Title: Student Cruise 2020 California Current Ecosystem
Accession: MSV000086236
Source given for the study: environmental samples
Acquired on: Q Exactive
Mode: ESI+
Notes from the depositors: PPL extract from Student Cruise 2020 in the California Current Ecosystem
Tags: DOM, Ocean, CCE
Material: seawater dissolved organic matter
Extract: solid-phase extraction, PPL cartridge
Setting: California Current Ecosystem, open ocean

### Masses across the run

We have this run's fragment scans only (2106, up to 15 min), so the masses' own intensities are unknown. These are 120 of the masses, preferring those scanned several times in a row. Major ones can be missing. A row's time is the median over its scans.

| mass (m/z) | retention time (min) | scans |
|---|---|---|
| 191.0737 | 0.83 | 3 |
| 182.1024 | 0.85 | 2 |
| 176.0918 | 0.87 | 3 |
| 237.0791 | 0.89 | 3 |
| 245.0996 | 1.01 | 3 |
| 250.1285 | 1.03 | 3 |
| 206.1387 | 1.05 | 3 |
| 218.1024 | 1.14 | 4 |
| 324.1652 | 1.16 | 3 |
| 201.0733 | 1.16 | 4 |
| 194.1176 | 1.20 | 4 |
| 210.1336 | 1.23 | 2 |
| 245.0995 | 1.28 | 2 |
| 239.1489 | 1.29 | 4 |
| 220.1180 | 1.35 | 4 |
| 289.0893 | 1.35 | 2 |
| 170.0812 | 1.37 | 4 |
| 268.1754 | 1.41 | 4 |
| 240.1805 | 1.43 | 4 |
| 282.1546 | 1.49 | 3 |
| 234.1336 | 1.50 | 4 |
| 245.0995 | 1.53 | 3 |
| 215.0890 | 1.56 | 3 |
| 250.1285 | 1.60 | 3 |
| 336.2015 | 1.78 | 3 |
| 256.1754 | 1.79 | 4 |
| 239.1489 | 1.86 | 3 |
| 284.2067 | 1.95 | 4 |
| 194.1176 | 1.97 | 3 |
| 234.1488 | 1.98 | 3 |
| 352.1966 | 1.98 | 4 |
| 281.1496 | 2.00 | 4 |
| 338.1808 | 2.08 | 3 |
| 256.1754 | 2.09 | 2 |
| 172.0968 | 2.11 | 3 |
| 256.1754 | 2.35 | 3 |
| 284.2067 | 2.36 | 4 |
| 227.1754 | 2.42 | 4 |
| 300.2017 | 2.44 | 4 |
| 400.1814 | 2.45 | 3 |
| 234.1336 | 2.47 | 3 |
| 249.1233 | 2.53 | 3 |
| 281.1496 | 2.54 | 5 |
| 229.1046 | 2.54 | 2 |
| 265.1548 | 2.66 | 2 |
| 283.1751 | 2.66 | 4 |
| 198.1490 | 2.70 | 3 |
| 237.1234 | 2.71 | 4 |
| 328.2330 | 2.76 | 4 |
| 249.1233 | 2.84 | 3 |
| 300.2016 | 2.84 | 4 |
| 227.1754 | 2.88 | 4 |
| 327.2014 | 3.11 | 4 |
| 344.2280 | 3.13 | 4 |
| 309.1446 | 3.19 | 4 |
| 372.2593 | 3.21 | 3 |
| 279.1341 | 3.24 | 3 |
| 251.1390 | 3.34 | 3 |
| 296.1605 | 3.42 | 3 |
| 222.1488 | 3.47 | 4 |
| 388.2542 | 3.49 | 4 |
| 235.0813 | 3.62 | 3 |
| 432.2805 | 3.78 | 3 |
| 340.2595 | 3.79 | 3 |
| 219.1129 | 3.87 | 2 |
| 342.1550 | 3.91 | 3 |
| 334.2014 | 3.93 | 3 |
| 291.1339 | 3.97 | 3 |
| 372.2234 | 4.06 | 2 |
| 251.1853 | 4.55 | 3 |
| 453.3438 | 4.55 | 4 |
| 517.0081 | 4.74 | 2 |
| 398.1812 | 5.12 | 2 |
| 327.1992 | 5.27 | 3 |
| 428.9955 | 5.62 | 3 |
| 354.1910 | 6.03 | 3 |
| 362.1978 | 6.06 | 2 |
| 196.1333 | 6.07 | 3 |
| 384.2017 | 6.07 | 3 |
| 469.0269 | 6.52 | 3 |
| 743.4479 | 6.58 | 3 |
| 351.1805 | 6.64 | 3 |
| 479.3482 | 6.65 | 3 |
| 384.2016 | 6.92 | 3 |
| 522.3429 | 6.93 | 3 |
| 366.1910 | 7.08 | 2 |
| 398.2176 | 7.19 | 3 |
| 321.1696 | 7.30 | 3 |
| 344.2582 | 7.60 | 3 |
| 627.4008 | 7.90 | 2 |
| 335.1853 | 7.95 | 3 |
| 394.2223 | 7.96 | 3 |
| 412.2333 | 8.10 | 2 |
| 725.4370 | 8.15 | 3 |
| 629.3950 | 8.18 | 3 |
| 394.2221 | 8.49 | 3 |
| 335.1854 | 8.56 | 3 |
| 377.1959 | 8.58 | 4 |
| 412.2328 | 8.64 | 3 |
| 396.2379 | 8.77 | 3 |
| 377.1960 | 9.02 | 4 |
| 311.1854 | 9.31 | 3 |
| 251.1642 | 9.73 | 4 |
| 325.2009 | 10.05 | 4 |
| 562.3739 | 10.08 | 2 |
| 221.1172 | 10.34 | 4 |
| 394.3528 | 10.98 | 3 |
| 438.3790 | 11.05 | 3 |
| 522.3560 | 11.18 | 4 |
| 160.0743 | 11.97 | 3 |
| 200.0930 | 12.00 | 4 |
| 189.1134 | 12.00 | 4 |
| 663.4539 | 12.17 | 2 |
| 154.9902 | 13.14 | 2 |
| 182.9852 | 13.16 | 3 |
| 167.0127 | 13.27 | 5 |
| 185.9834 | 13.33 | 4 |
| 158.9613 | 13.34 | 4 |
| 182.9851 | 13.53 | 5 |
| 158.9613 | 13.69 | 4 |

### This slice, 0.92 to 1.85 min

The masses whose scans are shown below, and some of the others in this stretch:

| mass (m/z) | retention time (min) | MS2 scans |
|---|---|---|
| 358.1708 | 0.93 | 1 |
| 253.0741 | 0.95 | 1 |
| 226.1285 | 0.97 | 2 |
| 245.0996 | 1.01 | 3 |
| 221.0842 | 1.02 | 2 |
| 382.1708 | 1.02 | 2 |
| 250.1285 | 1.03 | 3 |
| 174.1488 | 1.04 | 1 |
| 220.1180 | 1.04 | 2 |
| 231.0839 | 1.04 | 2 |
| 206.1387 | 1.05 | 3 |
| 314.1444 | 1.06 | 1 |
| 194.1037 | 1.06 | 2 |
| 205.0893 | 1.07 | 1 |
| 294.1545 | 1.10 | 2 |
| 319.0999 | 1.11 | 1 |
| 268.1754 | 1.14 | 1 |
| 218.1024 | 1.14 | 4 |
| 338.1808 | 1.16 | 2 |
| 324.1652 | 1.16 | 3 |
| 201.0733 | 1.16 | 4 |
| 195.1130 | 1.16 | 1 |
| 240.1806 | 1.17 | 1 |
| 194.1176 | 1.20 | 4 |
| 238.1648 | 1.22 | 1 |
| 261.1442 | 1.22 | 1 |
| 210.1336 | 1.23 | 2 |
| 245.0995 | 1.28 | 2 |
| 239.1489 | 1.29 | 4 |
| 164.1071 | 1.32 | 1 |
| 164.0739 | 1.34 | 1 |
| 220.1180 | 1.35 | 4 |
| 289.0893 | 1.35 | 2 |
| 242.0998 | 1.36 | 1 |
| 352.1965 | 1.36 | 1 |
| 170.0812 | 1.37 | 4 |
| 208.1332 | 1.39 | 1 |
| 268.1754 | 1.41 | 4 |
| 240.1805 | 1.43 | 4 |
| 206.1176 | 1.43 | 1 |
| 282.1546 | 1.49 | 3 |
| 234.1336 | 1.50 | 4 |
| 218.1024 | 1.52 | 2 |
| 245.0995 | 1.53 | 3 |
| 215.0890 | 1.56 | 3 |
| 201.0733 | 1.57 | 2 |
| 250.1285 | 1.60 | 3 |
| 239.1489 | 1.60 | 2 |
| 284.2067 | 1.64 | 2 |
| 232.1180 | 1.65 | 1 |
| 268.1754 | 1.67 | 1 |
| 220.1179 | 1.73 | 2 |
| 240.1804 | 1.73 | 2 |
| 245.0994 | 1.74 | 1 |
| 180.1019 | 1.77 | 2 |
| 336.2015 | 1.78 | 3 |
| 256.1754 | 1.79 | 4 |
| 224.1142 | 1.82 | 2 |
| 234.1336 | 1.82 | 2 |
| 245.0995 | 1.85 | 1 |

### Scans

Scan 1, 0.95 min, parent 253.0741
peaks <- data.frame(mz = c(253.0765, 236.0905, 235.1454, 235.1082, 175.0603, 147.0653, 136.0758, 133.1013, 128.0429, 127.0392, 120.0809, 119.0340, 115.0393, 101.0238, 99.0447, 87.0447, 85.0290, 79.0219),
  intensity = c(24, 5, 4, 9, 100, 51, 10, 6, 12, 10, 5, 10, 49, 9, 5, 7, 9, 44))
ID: Candidate ion formulas, none certain: C9H17O6S+ 0.61. Top candidate: [M+H]+ of C9H16O6S. Under C9H17O6S+: assigned product ions: 175.0603 C7H11O5+, 147.0653 C6H11O4+, 127.0392 C6H7O3+, 119.0340 C4H7O4+, 115.0393 C5H7O3+, 101.0238 C4H5O3+, 99.0447 C5H7O2+, 87.0447 C4H7O2+, 85.0290 C4H5O2+, 79.0219 C2H7OS+.

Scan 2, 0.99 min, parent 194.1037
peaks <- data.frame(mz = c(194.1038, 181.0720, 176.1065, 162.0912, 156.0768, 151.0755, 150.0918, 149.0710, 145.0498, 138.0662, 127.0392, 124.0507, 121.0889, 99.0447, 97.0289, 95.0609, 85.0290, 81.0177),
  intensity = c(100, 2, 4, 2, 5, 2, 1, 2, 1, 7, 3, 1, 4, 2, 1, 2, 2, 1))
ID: Fragments with one fitting formula: 150.0918 C9H12NO+, 149.0710 C8H9N2O+, 138.0662 C6H8N3O+, 124.0507 C5H6N3O+, 95.0609 C5H7N2+.

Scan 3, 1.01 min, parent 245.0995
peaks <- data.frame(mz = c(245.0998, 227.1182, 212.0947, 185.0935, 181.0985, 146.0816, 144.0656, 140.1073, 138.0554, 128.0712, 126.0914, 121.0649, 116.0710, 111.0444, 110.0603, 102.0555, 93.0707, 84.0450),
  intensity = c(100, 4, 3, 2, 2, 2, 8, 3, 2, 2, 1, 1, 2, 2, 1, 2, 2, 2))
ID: Fragments with one fitting formula: 140.1073 C8H14NO+, 138.0554 C7H8NO2+, 126.0914 C7H12NO+, 121.0649 C8H9O+, 116.0710 C5H10NO2+, 110.0603 C6H8NO+, 102.0555 C4H8NO2+.

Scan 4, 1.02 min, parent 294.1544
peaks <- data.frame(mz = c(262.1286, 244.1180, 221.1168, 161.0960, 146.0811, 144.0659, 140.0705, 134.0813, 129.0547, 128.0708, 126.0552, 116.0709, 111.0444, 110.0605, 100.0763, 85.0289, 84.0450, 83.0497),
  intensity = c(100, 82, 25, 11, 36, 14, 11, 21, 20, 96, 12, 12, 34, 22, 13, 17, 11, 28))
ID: Ion C12H24NO7+, likely [M+H]+ of C12H23NO7; structure open. (p = 0.75).
Peak formulas, by exact mass: 83.0497 C5H7O+; 84.0450 C4H6NO+; 85.0289 C4H5O2+; 100.0763 C5H10NO+ loss of C7H14O6; 110.0605 C6H8NO+; 111.0444 C6H7O2+; 116.0709 C5H10NO2+ loss of C7H14O5; 126.0552 C6H8NO2+; 128.0708 C6H10NO2+ loss of C6H14O5; 129.0547 C6H9O3+ loss of C6H15NO4; 134.0813 C5H12NO3+ loss of C7H12O4; 140.0705 C7H10NO2+; 144.0659 C6H10NO3+ loss of C6H14O4; 146.0811 C6H12NO3+ loss of C6H12O4; 161.0960 C11H13O+; 244.1180 C11H18NO5+; 262.1286 C11H20NO6+ loss of CH4O

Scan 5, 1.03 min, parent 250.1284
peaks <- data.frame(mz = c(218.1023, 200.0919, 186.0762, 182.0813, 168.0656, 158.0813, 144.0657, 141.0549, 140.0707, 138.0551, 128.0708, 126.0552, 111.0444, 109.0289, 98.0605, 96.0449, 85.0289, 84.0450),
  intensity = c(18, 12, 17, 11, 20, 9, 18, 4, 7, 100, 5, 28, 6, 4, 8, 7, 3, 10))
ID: [M+H]+ of C10H19NO6; a weak lead is COC1OC(CO)C(OC)C(O)C1NC(C)=O or something close to it. (p = 0.50). Likely class: Organooxygen compounds.
Peak formulas, by exact mass: 84.0450 C4H6NO+ loss of C6H14O5; 96.0449 C5H6NO+; 98.0605 C5H8NO+ loss of C5H12O5; 111.0444 C6H7O2+; 126.0552 C6H8NO2+; 128.0708 C6H10NO2+ loss of C4H10O4; 138.0551 C7H8NO2+; 140.0707 C7H10NO2+; 144.0657 C6H10NO3+ loss of C4H10O3; 158.0813 C7H12NO3+ loss of C3H8O3; 168.0656 C8H10NO3+; 182.0813 C9H12NO3+; 186.0762 C8H12NO4+; 200.0919 C9H14NO4+; 218.1023 C9H16NO5+ loss of CH4O

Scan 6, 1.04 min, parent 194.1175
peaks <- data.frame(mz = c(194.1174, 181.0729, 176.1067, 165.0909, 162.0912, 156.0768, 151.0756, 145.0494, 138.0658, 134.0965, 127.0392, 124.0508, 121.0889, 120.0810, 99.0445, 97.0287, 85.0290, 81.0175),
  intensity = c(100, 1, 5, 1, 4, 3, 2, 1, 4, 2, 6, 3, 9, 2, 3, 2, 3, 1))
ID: Precursor loses H2O to 176.1067, CH4O to 162.0912, C2H4O2 to 134.0965. Fragments with one fitting formula: 134.0965 C9H12N+, 124.0508 C5H6N3O+, 120.0810 C8H10N+, 99.0445 C5H7O2+, 97.0287 C5H5O2+, 85.0290 C4H5O2+. Possible markers: 120.0810 (phenylalanine immonium).

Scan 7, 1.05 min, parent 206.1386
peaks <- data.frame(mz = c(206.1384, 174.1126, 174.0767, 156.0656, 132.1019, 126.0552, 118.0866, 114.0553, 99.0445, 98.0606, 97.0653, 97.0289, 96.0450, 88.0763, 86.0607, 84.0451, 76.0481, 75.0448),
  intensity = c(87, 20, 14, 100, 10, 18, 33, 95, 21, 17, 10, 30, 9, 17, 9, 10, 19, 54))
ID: Ion formula C9H20NO4+; adduct and structure open.

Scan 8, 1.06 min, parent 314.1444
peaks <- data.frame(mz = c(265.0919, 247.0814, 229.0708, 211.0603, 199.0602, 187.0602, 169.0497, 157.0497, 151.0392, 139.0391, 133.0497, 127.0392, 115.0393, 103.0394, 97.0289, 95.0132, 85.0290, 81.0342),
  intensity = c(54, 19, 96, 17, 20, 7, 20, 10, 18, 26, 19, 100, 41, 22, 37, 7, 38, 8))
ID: [M+NH4]+ of C11H20O9; a weak lead is COC(=O)C1(OC)CC(O)C(O)C(C(O)C(O)CO)O1 or something close to it. (p = 0.50). Likely class: Organooxygen compounds.
Peak formulas, by exact mass: 81.0342 C5H5O+; 85.0290 C4H5O2+; 95.0132 C5H3O2+; 97.0289 C5H5O2+; 103.0394 C4H7O3+; 115.0393 C5H7O3+; 127.0392 C6H7O3+; 133.0497 C5H9O4+ loss of C6H15NO5; 139.0391 C7H7O3+; 151.0392 C8H7O3+; 157.0497 C7H9O4+; 169.0497 C8H9O4+; 187.0602 C8H11O5+; 199.0602 C9H11O5+; 211.0603 C10H11O5+; 229.0708 C10H13O6+; 247.0814 C10H15O7+; 265.0919 C10H17O8+
Candidates for C11H20O9 [M+NH4]+, with the chance of each: COC(=O)C1(OC)CC(O)C(O)C(C(O)C(O)CO)O1 20%; not listed 80%

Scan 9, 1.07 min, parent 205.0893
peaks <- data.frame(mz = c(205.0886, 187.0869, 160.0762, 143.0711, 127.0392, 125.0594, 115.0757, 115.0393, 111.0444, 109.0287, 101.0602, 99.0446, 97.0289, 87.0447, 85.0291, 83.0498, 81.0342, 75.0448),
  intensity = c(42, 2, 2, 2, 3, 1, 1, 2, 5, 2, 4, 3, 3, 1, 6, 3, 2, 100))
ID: Fragments with one fitting formula: 85.0291 C4H5O2+.

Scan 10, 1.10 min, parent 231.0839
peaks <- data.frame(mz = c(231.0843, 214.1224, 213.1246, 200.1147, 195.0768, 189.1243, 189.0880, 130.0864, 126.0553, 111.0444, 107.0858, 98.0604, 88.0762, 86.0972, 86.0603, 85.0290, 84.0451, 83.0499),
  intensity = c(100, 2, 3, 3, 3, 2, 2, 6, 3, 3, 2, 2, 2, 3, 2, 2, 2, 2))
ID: Fragments with one fitting formula: 126.0553 C6H8NO2+, 107.0858 C8H11+, 98.0604 C5H8NO+, 88.0762 C4H10NO+, 86.0603 C4H8NO+.

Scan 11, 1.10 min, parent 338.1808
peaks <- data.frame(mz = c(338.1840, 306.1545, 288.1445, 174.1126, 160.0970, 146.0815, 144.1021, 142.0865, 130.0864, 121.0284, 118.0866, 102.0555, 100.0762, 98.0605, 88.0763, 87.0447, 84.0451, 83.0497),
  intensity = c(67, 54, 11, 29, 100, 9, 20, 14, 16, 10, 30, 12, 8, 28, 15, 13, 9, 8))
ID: Precursor loses CH4O to 306.1545. Fragments with one fitting formula: 174.1126 C8H16NO3+, 160.0970 C7H14NO3+, 146.0815 C6H12NO3+, 144.1021 C7H14NO2+, 142.0865 C7H12NO2+, 130.0864 C6H12NO2+, 121.0284 C7H5O2+, 118.0866 C5H12NO2+, 102.0555 C4H8NO2+, 100.0762 C5H10NO+, 98.0605 C5H8NO+, 88.0763 C4H10NO+, 87.0447 C4H7O2+, 84.0451 C4H6NO+, 83.0497 C5H7O+.

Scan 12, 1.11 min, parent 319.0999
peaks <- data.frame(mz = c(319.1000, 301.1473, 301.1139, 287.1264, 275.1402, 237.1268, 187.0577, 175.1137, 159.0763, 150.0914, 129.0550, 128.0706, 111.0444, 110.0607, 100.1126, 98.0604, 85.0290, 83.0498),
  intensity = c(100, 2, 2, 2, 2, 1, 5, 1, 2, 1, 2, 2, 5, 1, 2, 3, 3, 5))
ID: Comes out with scan 8, and the two masses fit one molecule, C11H20O9, as [M+NH4]+ there and [M+Na]+ here. The ion is then C11H20NaO9+.

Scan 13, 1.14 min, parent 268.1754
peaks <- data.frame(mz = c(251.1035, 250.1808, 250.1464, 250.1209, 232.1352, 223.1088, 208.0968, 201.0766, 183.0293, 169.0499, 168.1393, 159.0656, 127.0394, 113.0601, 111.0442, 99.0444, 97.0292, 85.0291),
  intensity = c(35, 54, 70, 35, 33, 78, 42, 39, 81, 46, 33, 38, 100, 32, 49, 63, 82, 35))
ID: Tentative composition C11H26NO6+. The call may need more than this one scan.

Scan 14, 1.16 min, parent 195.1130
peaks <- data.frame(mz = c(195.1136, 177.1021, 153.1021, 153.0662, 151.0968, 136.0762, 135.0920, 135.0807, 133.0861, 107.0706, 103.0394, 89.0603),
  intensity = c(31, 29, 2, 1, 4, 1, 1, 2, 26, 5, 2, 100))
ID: Ion C10H15N2O2+, likely [M+H]+ of C10H14N2O2; structure open. (p = 0.80).
Peak formulas, by exact mass: 177.1021 C10H13N2O+ loss of H2O; 195.1136 precursor
Candidates for C10H14N2O2 [M+H]+, with the chance of each: O=C1C2CCCN2C(=O)C2CCCN12 11%; Laccarin, CC(O)=C1C(O)=NC2C1=NCCC2C 4%; not listed 85%

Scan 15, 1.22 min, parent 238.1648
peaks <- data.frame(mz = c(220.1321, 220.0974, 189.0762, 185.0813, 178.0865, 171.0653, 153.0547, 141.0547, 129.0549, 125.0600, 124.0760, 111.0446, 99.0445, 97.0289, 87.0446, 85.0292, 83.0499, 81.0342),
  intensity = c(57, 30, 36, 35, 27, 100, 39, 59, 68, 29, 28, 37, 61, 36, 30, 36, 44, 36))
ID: Tentative composition C10H24NO5+. Another ion of the same compound would help confirm this. (p = 0.85).
Peak formulas, by exact mass: 81.0342 C5H5O+; 83.0499 C5H7O+; 85.0292 C4H5O2+; 87.0446 C4H7O2+; 97.0289 C5H5O2+; 99.0445 C5H7O2+; 111.0446 C6H7O2+; 124.0760 C7H10NO+; 125.0600 C7H9O2+; 129.0549 C6H9O3+

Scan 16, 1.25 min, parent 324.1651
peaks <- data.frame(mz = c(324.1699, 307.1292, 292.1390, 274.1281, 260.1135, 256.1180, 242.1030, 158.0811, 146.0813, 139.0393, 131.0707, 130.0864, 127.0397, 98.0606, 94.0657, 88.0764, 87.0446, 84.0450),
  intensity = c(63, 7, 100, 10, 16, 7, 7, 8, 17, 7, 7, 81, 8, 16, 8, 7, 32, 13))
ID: Precursor loses CH4O to 292.1390. Candidate ion formulas, none certain: C13H26NO8+ 0.88. Under C13H26NO8+: fragment formulas: 292.1390 C12H22NO7+, 260.1135 C11H18NO6+, 256.1180 C12H18NO5+, 242.1030 C11H16NO5+, 158.0811 C7H12NO3+, 139.0393 C7H7O3+, 131.0707 C6H11O3+, 127.0397 C6H7O3+, 87.0446 C4H7O2+.

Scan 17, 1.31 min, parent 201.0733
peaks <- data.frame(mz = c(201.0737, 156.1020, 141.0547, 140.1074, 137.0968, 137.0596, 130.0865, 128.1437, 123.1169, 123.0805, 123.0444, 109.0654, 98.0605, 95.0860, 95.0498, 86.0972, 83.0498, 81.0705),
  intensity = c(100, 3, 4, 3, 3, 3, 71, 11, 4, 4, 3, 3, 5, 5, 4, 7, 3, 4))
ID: Ion formula C7H14NaO5+; adduct and structure open. A better scan would help confirm this.

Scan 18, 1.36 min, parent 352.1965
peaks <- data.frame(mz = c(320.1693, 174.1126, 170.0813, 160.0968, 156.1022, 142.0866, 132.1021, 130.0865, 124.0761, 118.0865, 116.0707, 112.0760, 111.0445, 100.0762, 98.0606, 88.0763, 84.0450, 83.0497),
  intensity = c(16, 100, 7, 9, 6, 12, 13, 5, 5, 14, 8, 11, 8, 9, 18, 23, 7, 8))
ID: Candidate ion formulas, none certain: C15H30NO8+ 0.87. Under C15H30NO8+: peaks explained: 174.1126 C8H16NO3+, 170.0813 C8H12NO3+, 160.0968 C7H14NO3+, 156.1022 C8H14NO2+, 111.0445 C6H7O2+, 83.0497 C5H7O+.

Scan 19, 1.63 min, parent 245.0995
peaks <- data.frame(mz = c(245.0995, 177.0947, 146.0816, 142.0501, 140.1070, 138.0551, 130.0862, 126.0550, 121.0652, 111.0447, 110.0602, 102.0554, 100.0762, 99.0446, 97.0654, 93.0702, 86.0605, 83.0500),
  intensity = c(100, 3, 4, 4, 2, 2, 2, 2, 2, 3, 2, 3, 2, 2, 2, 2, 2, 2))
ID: Fragments with one fitting formula: 140.1070 C8H14NO+, 138.0551 C7H8NO2+, 126.0550 C6H8NO2+, 121.0652 C8H9O+, 110.0602 C6H8NO+, 102.0554 C4H8NO2+, 100.0762 C5H10NO+, 93.0702 C7H9+, 86.0605 C4H8NO+.

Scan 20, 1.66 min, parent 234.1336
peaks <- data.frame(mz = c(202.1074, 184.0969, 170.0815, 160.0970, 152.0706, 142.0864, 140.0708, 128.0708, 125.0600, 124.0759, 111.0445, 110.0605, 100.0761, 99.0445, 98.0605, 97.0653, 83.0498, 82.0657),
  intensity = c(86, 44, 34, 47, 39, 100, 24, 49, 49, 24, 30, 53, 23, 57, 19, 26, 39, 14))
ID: [M+H]+ of C10H19NO5; a weak lead is N-(4-hydroxy-2,5-dimethoxy-6-methyloxan-3-yl)acetamide, COC1OC(C)C(OC)C(O)C1NC(C)=O or something close to it. (p = 0.51). Likely class: Organooxygen compounds.
Peak formulas, by exact mass: 82.0657 C5H8N+ loss of C5H12O5; 83.0498 C5H7O+ loss of C5H13NO4; 97.0653 C6H9O+ loss of C4H11NO4; 98.0605 C5H8NO+ loss of C5H12O4; 99.0445 C5H7O2+ loss of C5H13NO3; 100.0761 C5H10NO+ loss of C5H10O4; 110.0605 C6H8NO+; 111.0445 C6H7O2+; 124.0759 C7H10NO+; 125.0600 C7H9O2+; 128.0708 C6H10NO2+ loss of C4H10O3; 140.0708 C7H10NO2+; 142.0864 C7H12NO2+ loss of C3H8O3; 152.0706 C8H10NO2+; 160.0970 C7H14NO3+ loss of C3H6O2; 170.0815 C8H12NO3+; 184.0969 C9H14NO3+; 202.1074 C9H16NO4+ loss of CH4O

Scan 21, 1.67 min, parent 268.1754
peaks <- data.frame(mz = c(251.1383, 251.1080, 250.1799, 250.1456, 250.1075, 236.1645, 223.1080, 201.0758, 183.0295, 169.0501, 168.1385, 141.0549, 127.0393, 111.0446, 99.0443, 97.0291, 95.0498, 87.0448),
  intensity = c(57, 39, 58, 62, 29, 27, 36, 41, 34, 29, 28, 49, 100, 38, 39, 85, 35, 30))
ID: Tentative composition C11H26NO6+. The call may need more than this one scan. (p = 0.81).
Peak formulas, by exact mass: 87.0448 C4H7O2+; 95.0498 C6H7O+; 97.0291 C5H5O2+; 99.0443 C5H7O2+; 111.0446 C6H7O2+; 127.0393 C6H7O3+; 141.0549 C7H9O3+; 168.1385 C10H18NO+

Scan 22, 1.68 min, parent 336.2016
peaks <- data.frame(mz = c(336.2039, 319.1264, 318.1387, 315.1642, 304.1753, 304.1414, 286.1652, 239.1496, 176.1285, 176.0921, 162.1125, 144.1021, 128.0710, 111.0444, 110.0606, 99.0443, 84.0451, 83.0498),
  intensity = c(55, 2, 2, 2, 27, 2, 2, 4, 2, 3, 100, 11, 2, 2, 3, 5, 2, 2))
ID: Ion C15H30NO7+, likely [M+H]+ of C15H29NO7; structure open. (p = 0.72).
Peak formulas, by exact mass: 99.0443 C5H7O2+; 144.1021 C7H14NO2+ loss of C8H16O5; 162.1125 C7H16NO3+ loss of C8H14O4; 239.1496 C10H23O6+ loss of C5H7NO; 304.1753 C14H26NO6+ loss of CH4O; 336.2039 precursor

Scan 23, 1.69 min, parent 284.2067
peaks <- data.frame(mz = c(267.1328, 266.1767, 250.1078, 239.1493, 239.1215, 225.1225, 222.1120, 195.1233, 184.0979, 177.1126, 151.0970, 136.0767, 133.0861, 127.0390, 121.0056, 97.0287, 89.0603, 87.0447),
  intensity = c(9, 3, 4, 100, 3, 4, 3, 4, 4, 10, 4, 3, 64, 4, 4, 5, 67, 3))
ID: Ion C12H30NO6+, likely [M+NH4]+ of C12H26O6; structure open. (p = 0.89). Likely class: Organooxygen compounds.
Peak formulas, by exact mass: 89.0603 C4H9O2+; 97.0287 C5H5O2+; 127.0390 C6H7O3+; 151.0970 C6H15O4+ loss of C6H15NO2; 195.1233 C8H19O5+ loss of C4H11NO; 239.1493 C10H23O6+ loss of C2H7N
Candidates for C12H26O6 [M+NH4]+, with the chance of each: 3,6,9,12,15-Pentaoxaheptadecan-1-ol, CCOCCOCCOCCOCCOCCO 41%; not listed 59%

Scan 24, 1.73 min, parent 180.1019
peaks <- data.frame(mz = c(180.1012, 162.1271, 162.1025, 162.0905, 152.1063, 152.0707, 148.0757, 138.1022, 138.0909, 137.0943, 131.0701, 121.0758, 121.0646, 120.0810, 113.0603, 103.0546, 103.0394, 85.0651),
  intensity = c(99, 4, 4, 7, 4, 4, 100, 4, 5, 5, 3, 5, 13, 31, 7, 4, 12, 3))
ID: Ion C10H14NO2+, likely [M+H]+ of C10H13NO2; structure open. (p = 0.83).
Peak formulas, by exact mass: 103.0546 C8H7+ loss of C2H7NO2; 113.0603 C6H9O2+ loss of C4H5N; 120.0810 C8H10N+ loss of C2H4O2; 121.0646 C8H9O+ loss of C2H5NO; 138.0909 C8H12NO+ loss of C2H2O; 148.0757 C9H10NO+ loss of CH4O; 180.1012 precursor

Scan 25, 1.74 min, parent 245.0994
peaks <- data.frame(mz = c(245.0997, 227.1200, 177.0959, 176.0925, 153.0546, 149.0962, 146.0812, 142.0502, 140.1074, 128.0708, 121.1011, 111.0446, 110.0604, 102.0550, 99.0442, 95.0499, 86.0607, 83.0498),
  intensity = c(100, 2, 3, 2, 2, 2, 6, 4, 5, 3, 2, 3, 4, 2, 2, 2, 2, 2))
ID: Fragments with one fitting formula: 140.1074 C8H14NO+, 128.0708 C6H10NO2+, 121.1011 C9H13+, 110.0604 C6H8NO+, 102.0550 C4H8NO2+, 83.0498 C5H7O+.

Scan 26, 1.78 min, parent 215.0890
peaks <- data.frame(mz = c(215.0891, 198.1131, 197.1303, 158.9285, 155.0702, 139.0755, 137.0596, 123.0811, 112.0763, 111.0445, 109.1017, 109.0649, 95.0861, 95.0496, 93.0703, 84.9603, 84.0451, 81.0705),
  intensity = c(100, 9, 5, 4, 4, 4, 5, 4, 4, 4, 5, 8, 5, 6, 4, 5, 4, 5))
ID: Tentative composition C8H16NaO5+. A better scan would help confirm this.

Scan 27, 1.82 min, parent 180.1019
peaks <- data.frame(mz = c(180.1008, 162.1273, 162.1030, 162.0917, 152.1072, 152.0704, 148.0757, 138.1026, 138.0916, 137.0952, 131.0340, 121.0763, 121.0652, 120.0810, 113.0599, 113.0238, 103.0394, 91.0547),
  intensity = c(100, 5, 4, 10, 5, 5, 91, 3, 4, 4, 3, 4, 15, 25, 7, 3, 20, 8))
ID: Precursor loses H2O to 162.0917, CH4O to 148.0757, C2H4O2 to 120.0810. Candidate ion formulas, none certain: C10H14NO2+ 0.84. Top candidate: [M+H]+ of C10H13NO2. Under C10H14NO2+: fragment formulas: 162.0917 C10H12NO+, 152.1072 C9H14NO+, 152.0704 C8H10NO2+, 148.0757 C9H10NO+, 121.0652 C8H9O+, 120.0810 C8H10N+, 113.0599 C6H9O2+, 91.0547 C7H7+.

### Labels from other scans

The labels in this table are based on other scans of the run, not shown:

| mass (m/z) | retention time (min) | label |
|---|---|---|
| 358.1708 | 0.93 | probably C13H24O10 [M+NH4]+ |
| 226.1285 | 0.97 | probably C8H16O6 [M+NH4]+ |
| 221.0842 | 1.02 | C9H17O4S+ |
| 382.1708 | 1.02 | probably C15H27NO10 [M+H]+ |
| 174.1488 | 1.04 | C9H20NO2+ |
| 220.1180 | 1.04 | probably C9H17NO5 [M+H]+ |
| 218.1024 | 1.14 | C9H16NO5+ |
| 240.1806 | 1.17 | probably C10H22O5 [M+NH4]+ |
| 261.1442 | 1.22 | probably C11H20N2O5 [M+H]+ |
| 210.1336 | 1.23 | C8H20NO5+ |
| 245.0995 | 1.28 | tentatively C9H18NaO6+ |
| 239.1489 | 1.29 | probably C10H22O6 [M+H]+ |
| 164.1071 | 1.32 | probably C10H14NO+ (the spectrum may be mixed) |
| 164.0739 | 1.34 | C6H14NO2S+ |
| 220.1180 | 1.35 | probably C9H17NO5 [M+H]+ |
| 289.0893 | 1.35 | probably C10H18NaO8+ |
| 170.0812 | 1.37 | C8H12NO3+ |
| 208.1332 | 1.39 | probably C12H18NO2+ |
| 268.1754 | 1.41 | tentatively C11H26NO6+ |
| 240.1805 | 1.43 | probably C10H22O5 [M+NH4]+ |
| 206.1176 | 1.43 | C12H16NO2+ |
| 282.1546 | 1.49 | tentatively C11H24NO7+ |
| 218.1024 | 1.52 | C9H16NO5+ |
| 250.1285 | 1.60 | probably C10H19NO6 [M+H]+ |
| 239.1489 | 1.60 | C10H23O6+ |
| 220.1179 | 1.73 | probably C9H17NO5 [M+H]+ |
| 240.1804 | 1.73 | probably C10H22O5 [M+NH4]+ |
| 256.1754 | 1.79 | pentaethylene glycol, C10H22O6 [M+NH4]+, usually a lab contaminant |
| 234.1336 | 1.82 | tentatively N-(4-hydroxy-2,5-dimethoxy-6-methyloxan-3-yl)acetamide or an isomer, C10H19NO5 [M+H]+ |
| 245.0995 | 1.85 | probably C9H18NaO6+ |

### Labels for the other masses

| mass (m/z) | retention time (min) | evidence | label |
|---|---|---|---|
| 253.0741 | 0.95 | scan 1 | unknown |
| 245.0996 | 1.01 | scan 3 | unknown |
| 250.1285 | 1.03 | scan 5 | tentatively COC1OC(CO)C(OC)C(O)C1NC(C)=O or an isomer, C10H19NO6 [M+H]+ |
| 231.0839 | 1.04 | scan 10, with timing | probably [M+Na]+ of the molecule that gives 226.1285 (C8H16O6) |
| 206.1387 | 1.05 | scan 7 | probably C9H20NO4+ |
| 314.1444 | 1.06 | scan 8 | tentatively COC(=O)C1(OC)CC(O)C(O)C(C(O)C(O)CO)O1 or an isomer, C11H20O9 [M+NH4]+ |
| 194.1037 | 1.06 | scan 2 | unknown |
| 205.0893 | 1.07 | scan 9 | unknown |
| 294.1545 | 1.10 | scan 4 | probably C12H23NO7 [M+H]+ |
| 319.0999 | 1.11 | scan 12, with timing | probably [M+Na]+ of the molecule that gives 314.1444 (tentatively COC(=O)C1(OC)CC(O)C(O)C(C(O)C(O)CO)O1 or an isomer) |
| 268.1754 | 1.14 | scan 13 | tentatively C11H26NO6+ |
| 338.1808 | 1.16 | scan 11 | unknown |
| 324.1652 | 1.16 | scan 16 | unknown |
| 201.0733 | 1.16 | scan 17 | probably C7H14NaO5+ |
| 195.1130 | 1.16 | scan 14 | probably C10H14N2O2 [M+H]+ |
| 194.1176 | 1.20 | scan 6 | unknown |
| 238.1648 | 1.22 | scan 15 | tentatively C10H24NO5+ |
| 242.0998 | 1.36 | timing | probably [M+Na]+ of the molecule that gives 220.1180 (C9H17NO5) |
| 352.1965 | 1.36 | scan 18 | unknown |
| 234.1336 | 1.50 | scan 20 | tentatively N-(4-hydroxy-2,5-dimethoxy-6-methyloxan-3-yl)acetamide or an isomer, C10H19NO5 [M+H]+ |
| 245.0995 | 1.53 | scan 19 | unknown |
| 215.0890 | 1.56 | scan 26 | tentatively C8H16NaO5+ |
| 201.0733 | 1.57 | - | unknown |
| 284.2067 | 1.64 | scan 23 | probably C12H26O6 [M+NH4]+ |
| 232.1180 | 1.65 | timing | probably [M+H-H2O]+ of the molecule that gives 250.1285 (C10H19NO6) |
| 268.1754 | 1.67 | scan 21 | tentatively C11H26NO6+ |
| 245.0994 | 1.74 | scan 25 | unknown |
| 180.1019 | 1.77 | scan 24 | probably C10H13NO2 [M+H]+ |
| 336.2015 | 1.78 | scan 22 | probably C15H29NO7 [M+H]+ |
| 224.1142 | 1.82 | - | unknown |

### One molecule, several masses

- At 0.97 min, 2 masses probably come from one molecule, C8H16O6: 226.1285 [M+NH4]+ and 231.0839 [M+Na]+.
- At 1.06 min, 2 masses probably come from one molecule, tentatively COC(=O)C1(OC)CC(O)C(O)C(C(O)C(O)CO)O1 or an isomer (C11H20O9): 314.1444 [M+NH4]+ and 319.0999 [M+Na]+.
- At 1.35 min, 2 masses probably come from one molecule, C9H17NO5: 220.1180 [M+H]+ and 242.0998 [M+Na]+.
- At 1.60 min, 2 masses probably come from one molecule, C10H19NO6: 250.1285 [M+H]+ and 232.1180 [M+H-H2O]+.